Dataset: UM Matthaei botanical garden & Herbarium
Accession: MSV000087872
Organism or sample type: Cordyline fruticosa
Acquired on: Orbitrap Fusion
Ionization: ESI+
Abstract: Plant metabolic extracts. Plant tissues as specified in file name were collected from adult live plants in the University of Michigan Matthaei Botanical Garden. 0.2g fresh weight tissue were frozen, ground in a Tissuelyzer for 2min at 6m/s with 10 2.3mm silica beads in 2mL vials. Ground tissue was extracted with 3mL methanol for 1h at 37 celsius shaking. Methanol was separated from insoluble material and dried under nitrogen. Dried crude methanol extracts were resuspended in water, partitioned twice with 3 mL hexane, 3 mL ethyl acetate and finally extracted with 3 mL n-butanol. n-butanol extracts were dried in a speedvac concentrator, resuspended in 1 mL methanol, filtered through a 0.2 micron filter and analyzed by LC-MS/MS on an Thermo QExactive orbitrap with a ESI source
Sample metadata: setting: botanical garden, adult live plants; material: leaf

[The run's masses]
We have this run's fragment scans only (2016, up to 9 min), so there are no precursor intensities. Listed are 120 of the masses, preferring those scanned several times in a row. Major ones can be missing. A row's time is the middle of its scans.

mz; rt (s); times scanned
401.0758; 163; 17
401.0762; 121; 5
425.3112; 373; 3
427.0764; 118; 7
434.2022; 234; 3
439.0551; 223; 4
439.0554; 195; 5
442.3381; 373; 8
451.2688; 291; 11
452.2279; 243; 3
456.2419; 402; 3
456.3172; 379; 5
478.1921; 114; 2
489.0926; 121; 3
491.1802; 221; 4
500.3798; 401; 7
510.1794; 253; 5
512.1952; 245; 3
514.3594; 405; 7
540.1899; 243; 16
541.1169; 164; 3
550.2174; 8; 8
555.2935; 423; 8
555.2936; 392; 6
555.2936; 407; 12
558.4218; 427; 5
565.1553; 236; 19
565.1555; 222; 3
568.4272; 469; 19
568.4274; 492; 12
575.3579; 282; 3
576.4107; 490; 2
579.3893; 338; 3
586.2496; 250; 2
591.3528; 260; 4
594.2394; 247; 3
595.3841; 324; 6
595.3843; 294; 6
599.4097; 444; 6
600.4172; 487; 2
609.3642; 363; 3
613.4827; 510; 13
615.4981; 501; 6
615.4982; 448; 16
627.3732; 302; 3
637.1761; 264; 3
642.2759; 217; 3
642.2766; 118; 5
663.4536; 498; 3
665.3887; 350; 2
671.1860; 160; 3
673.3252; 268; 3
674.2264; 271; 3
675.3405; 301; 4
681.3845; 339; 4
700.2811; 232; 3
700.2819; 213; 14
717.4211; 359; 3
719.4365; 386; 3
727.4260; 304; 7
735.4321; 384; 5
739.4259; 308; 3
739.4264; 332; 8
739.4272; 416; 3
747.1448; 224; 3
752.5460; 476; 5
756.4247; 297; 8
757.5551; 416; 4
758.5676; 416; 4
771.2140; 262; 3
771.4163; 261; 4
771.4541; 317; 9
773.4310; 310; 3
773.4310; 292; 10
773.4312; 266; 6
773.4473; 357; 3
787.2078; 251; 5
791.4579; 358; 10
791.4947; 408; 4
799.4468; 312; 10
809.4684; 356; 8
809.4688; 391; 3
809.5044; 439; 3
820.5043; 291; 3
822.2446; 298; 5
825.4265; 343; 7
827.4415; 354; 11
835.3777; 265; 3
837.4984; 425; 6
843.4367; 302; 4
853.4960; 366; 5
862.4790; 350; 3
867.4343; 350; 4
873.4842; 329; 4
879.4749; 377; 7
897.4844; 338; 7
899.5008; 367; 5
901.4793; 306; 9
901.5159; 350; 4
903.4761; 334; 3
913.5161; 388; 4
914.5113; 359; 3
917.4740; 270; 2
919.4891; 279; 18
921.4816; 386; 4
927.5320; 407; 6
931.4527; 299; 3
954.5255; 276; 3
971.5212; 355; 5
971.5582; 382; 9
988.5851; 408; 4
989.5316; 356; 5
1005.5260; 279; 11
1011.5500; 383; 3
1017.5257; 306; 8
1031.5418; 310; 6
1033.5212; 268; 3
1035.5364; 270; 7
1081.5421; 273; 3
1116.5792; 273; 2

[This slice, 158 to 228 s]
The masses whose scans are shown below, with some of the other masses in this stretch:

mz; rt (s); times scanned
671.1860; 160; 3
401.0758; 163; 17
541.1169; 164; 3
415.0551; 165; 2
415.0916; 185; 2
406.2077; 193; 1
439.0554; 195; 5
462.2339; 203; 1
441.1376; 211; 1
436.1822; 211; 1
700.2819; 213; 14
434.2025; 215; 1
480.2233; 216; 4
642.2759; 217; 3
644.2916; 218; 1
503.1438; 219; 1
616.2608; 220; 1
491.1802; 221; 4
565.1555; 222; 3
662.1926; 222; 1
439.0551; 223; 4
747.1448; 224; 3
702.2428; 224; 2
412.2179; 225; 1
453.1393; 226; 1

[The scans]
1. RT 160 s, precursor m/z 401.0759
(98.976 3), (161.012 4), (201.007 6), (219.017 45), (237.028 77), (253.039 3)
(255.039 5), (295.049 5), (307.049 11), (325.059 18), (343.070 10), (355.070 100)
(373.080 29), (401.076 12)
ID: Reads as metal adduct ion. Estimated probability 0.72.

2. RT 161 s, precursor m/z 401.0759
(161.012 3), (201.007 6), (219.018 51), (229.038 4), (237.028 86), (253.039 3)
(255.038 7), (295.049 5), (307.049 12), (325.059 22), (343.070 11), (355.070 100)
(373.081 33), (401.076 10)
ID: Reads as metal adduct ion. Estimated probability 0.72.

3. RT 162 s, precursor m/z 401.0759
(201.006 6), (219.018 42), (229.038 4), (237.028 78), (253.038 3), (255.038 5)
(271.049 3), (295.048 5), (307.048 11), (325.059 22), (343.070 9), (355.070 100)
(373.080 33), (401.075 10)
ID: Reads as metal adduct ion. Estimated probability 0.72.

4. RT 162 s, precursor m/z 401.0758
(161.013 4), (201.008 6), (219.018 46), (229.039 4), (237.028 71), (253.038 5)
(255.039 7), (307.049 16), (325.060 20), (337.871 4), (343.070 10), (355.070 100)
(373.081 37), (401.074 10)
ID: Reads as metal adduct ion. Estimated probability 0.72.

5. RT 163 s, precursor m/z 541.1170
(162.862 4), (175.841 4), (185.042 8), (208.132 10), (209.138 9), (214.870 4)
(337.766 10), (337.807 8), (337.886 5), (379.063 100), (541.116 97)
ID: Tentative composition C21H26NaO15+. Estimated probability 0.73.
Annotated peaks:
  541.116 C21H26NaO15+ (precursor)
  379.063 C15H16NaO10+
  209.138 C9H21O5+
  185.042 C6H10NaO5+
Chance of each structure for C21H26O15 [M+Na]+:
  O=c1ccc2c(O)c(C3OC(CO)C(O)C(O)C3O)c(O)c(OC3OC(CO)C(O)C(O)C3O)c2o1 0.14
  O=c1oc2cc(O)cc(OC3OC(CO)C(O)C(O)C3O)c2cc1OC1OC(CO)C(O)C(O)C1O 0.04
  something else 0.82

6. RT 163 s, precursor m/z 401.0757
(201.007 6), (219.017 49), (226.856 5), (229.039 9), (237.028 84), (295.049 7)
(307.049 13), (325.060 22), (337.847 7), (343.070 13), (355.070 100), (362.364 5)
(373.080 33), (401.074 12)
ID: Reads as metal adduct ion. Estimated probability 0.72.

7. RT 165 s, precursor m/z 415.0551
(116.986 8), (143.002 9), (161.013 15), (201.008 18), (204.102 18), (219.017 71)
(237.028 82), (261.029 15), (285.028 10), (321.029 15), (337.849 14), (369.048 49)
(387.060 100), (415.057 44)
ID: Reads as metal adduct ion. Estimated probability 0.83.

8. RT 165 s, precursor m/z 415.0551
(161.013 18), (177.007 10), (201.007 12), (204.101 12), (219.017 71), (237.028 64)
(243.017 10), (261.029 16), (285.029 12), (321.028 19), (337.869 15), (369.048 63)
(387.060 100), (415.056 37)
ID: Reads as metal adduct ion. Estimated probability 0.83.

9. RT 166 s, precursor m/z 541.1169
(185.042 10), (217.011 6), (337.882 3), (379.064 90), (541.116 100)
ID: Likely formula C21H26O15 ([M+Na]+, ion C21H26NaO15+). Estimated probability 0.99.
Annotated peaks:
  541.116 C21H26NaO15+ (precursor)
  379.064 C15H16NaO10+
  217.011 C9H6NaO5+
  185.042 C6H10NaO5+

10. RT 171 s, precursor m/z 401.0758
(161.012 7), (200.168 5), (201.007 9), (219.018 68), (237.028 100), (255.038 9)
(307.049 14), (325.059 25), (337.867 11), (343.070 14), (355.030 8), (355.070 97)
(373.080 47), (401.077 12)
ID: Reads as metal adduct ion. Estimated probability 0.72.

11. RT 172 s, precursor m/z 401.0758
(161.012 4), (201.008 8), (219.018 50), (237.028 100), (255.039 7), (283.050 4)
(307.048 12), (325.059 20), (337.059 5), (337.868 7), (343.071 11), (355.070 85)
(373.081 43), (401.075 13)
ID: Reads as metal adduct ion. Estimated probability 0.72.

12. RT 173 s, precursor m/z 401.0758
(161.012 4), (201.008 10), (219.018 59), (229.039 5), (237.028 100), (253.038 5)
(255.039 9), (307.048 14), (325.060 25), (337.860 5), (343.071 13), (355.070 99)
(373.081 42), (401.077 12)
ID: Reads as metal adduct ion. Estimated probability 0.72.

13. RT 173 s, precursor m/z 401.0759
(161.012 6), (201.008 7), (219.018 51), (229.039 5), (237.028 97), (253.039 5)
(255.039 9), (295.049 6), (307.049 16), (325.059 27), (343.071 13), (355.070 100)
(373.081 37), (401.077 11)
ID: Reads as metal adduct ion. Estimated probability 0.72.

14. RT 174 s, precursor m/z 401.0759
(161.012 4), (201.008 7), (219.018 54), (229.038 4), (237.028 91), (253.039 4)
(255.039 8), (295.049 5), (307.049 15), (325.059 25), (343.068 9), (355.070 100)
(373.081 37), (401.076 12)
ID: Reads as metal adduct ion. Estimated probability 0.72.

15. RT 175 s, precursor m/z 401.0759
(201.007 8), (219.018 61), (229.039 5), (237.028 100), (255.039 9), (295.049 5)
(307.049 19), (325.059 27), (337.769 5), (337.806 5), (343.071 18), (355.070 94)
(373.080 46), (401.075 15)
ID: Reads as metal adduct ion. Estimated probability 0.72.

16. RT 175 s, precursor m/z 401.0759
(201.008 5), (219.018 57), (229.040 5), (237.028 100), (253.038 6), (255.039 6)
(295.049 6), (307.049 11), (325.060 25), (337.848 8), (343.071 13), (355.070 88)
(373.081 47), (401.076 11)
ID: Reads as metal adduct ion. Estimated probability 0.72.

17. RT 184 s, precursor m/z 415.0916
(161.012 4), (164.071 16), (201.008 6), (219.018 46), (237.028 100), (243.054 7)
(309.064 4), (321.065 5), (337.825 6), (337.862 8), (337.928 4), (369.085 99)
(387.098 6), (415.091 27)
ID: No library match. Ranked ion formulas (unconfirmed): C15H19N4O8S+ 0.65. If right, neutral C15H18N4O8S, [M+H]+. Assuming C15H19N4O8S+: assigned product ions: 387.098 C14H19N4O7S+, 369.085 C14H17N4O6S+, 237.028 C5H9N4O5S+, 164.071 C9H10NO2+. Mass differences fit CH2O2 to 369.085.

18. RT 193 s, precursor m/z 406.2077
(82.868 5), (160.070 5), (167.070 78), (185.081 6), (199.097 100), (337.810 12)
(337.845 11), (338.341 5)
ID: Tentative composition C18H32NO9+. Estimated probability 0.81.
Annotated peaks:
  199.097 C10H15O4+
  185.081 C9H13O4+
  167.070 C9H11O3+

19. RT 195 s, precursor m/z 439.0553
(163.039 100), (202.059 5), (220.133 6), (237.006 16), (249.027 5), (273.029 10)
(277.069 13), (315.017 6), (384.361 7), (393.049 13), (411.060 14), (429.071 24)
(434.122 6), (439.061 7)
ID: Likely calcium adduct ion: CaC17H19O11+. Estimated probability 0.75.

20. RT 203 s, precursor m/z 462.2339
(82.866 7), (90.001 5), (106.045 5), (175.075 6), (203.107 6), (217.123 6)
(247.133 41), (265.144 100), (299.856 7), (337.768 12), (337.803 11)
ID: Likely formula C21H32O10 ([M+NH4]+, ion C21H36NO10+). Estimated probability 0.92.
Annotated peaks:
  265.144 C15H21O4+
  247.133 C15H19O3+
  217.123 C14H17O2+
  203.107 C13H15O2+
  175.075 C11H11O2+

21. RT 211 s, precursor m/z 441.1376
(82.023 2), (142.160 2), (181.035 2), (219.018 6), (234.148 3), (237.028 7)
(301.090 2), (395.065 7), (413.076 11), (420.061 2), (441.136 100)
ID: Composition C18H26NaO11+; not identified further. Another ion of the same compound would help confirm this.

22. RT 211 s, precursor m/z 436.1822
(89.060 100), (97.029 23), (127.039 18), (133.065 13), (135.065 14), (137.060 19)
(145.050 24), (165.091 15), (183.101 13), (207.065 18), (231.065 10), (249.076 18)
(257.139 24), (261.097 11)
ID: Likely formula C18H26O11 ([M+NH4]+, ion C18H30NO11+). Estimated probability 0.94.
Annotated peaks:
  261.097 C11H17O7+
  257.139 C13H21O5+
  231.065 C13H11O4+
  207.065 C11H11O4+
  183.101 C10H15O3+
  165.091 C10H13O2+
  145.050 C6H9O4+
  137.060 C8H9O2+
  135.065 C5H11O4+
  133.065 C9H9O+
  97.029 C5H5O2+
  89.060 C4H9O2+

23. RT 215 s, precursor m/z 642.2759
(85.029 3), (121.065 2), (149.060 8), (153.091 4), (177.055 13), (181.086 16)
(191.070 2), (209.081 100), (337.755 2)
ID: Likely formula C30H40O14 ([M+NH4]+, ion C30H44NO14+). Estimated probability 0.89.
Annotated peaks:
  209.081 C11H13O4+
  181.086 C10H13O3+
  177.055 C10H9O3+
  153.091 C9H13O2+
  149.060 C9H9O2+

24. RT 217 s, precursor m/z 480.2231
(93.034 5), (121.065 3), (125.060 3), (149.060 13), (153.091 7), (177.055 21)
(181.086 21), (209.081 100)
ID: Likely formula C24H30O9 ([M+NH4]+, ion C24H34NO9+). Estimated probability 0.97.
Annotated peaks:
  209.081 C11H13O4+
  181.086 C10H13O3+
  177.055 C10H9O3+
  153.091 C9H13O2+
  149.060 C9H9O2+
  93.034 C6H5O+

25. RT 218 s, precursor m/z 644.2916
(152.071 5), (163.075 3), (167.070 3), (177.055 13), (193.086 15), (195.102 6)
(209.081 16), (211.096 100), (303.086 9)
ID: Tentative composition C30H46NO14+. Estimated probability 0.80.
Annotated peaks:
  303.086 C16H15O6+
  211.096 C11H15O4+
  209.081 C11H13O4+
  195.102 C11H15O3+
  193.086 C11H13O3+
  177.055 C10H9O3+
  152.071 C8H10NO2+

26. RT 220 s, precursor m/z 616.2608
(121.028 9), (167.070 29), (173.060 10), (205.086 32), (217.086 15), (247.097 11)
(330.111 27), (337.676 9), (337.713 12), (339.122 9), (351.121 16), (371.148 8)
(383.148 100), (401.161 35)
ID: Composition C28H42NO14+; not identified further. Some main peaks are unassigned, so the spectrum may be mixed.

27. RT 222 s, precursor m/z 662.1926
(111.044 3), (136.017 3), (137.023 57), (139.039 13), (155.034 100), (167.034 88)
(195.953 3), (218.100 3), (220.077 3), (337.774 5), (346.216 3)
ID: Likely formula C27H32O18 ([M+NH4]+, ion C27H36NO18+). Estimated probability 0.94.
Annotated peaks:
  167.034 C8H7O4+
  155.034 C7H7O4+
  139.039 C7H7O3+
  137.023 C7H5O3+

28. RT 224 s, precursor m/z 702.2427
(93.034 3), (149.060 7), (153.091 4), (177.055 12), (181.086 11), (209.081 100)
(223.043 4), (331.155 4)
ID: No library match. Ranked ion formulas (unconfirmed): C25H45NNaO20+ 0.78; C34H40NO15+ 0.09. If right, neutral C25H45NO20, [M+Na]+. Assuming C25H45NNaO20+: assigned ions: 223.043 C5H12NaO8+, 209.081 C11H13O4+, 181.086 C10H13O3+, 177.055 C10H9O3+, 153.091 C9H13O2+, 149.060 C9H9O2+.

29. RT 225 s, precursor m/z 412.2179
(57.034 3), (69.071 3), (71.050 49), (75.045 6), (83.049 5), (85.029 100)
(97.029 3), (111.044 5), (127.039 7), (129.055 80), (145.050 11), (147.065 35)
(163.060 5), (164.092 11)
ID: Likely formula C17H30O10 ([M+NH4]+, ion C17H34NO10+). Estimated probability 0.99.
Annotated peaks:
  164.092 C6H14NO4+
  163.060 C6H11O5+
  147.065 C6H11O4+
  145.050 C6H9O4+
  129.055 C6H9O3+
  111.044 C6H7O2+
  85.029 C4H5O2+
  83.049 C5H7O+
  75.045 C3H7O2+
  71.050 C4H7O+
Chance of each structure for C17H30O10 [M+NH4]+:
  C=C(C)CCOC1OC(COC2OC(C)C(O)C(O)C2O)C(O)C(O)C1O (in silico) 0.11
  C=CC(C)(C)OC1OC(COC2OC(C)C(O)C(O)C2O)C(O)C(O)C1O 0.06
  C=C(C)CCOC1OC(CO)C(O)C(O)C1OC1OC(C)C(O)C(O)C1O (in silico) 0.04
  something else 0.79

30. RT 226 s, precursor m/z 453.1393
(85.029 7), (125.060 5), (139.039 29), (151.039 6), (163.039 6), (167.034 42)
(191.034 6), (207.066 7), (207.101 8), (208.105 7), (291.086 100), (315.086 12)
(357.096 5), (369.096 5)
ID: Likely formula C21H24O11 ([M+H]+, ion C21H25O11+). Estimated probability 0.94.
Annotated peaks:
  369.096 C20H17O7+
  357.096 C19H17O7+
  315.086 C17H15O6+
  291.086 C15H15O6+
  207.101 C12H15O3+
  207.066 C11H11O4+
  191.034 C10H7O4+
  167.034 C8H7O4+
  163.039 C9H7O3+
  151.039 C8H7O3+
  139.039 C7H7O3+
  125.060 C7H9O2+
  85.029 C4H5O2+

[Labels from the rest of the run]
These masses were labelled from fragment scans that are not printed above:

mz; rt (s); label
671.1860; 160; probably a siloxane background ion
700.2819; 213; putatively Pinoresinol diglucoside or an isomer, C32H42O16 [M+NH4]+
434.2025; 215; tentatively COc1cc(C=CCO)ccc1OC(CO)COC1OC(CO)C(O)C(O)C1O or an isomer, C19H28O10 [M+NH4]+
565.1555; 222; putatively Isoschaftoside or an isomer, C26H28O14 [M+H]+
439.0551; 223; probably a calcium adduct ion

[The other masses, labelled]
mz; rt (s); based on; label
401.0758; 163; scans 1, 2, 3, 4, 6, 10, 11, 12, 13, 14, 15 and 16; probably a metal adduct ion
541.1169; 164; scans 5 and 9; probably C21H26O15 [M+Na]+
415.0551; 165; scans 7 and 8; probably a metal adduct ion
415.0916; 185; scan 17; not assigned
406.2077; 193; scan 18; tentatively C18H32NO9+
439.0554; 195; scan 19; probably a calcium adduct ion
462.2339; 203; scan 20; probably C21H32O10 [M+NH4]+
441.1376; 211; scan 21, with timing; probably [M+Na]+ of the molecule that gives 436.1822 (C18H26O11)
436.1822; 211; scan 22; probably C18H26O11 [M+NH4]+
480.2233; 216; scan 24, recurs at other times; probably C24H30O9 [M+NH4]+ (perhaps background, or a peak's tail)
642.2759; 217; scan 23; probably C30H40O14 [M+NH4]+
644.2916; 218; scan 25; tentatively C30H46NO14+
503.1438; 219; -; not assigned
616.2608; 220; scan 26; probably C28H42NO14+ (the spectrum may be mixed)
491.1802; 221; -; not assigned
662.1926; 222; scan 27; probably C27H32O18 [M+NH4]+
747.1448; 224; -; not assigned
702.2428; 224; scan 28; not assigned
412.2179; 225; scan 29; probably C17H30O10 [M+NH4]+
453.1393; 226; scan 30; probably C21H24O11 [M+H]+

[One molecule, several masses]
- At 211 s, 2 masses probably come from one molecule, C18H26O11: 436.1822 [M+NH4]+ and 441.1376 [M+Na]+.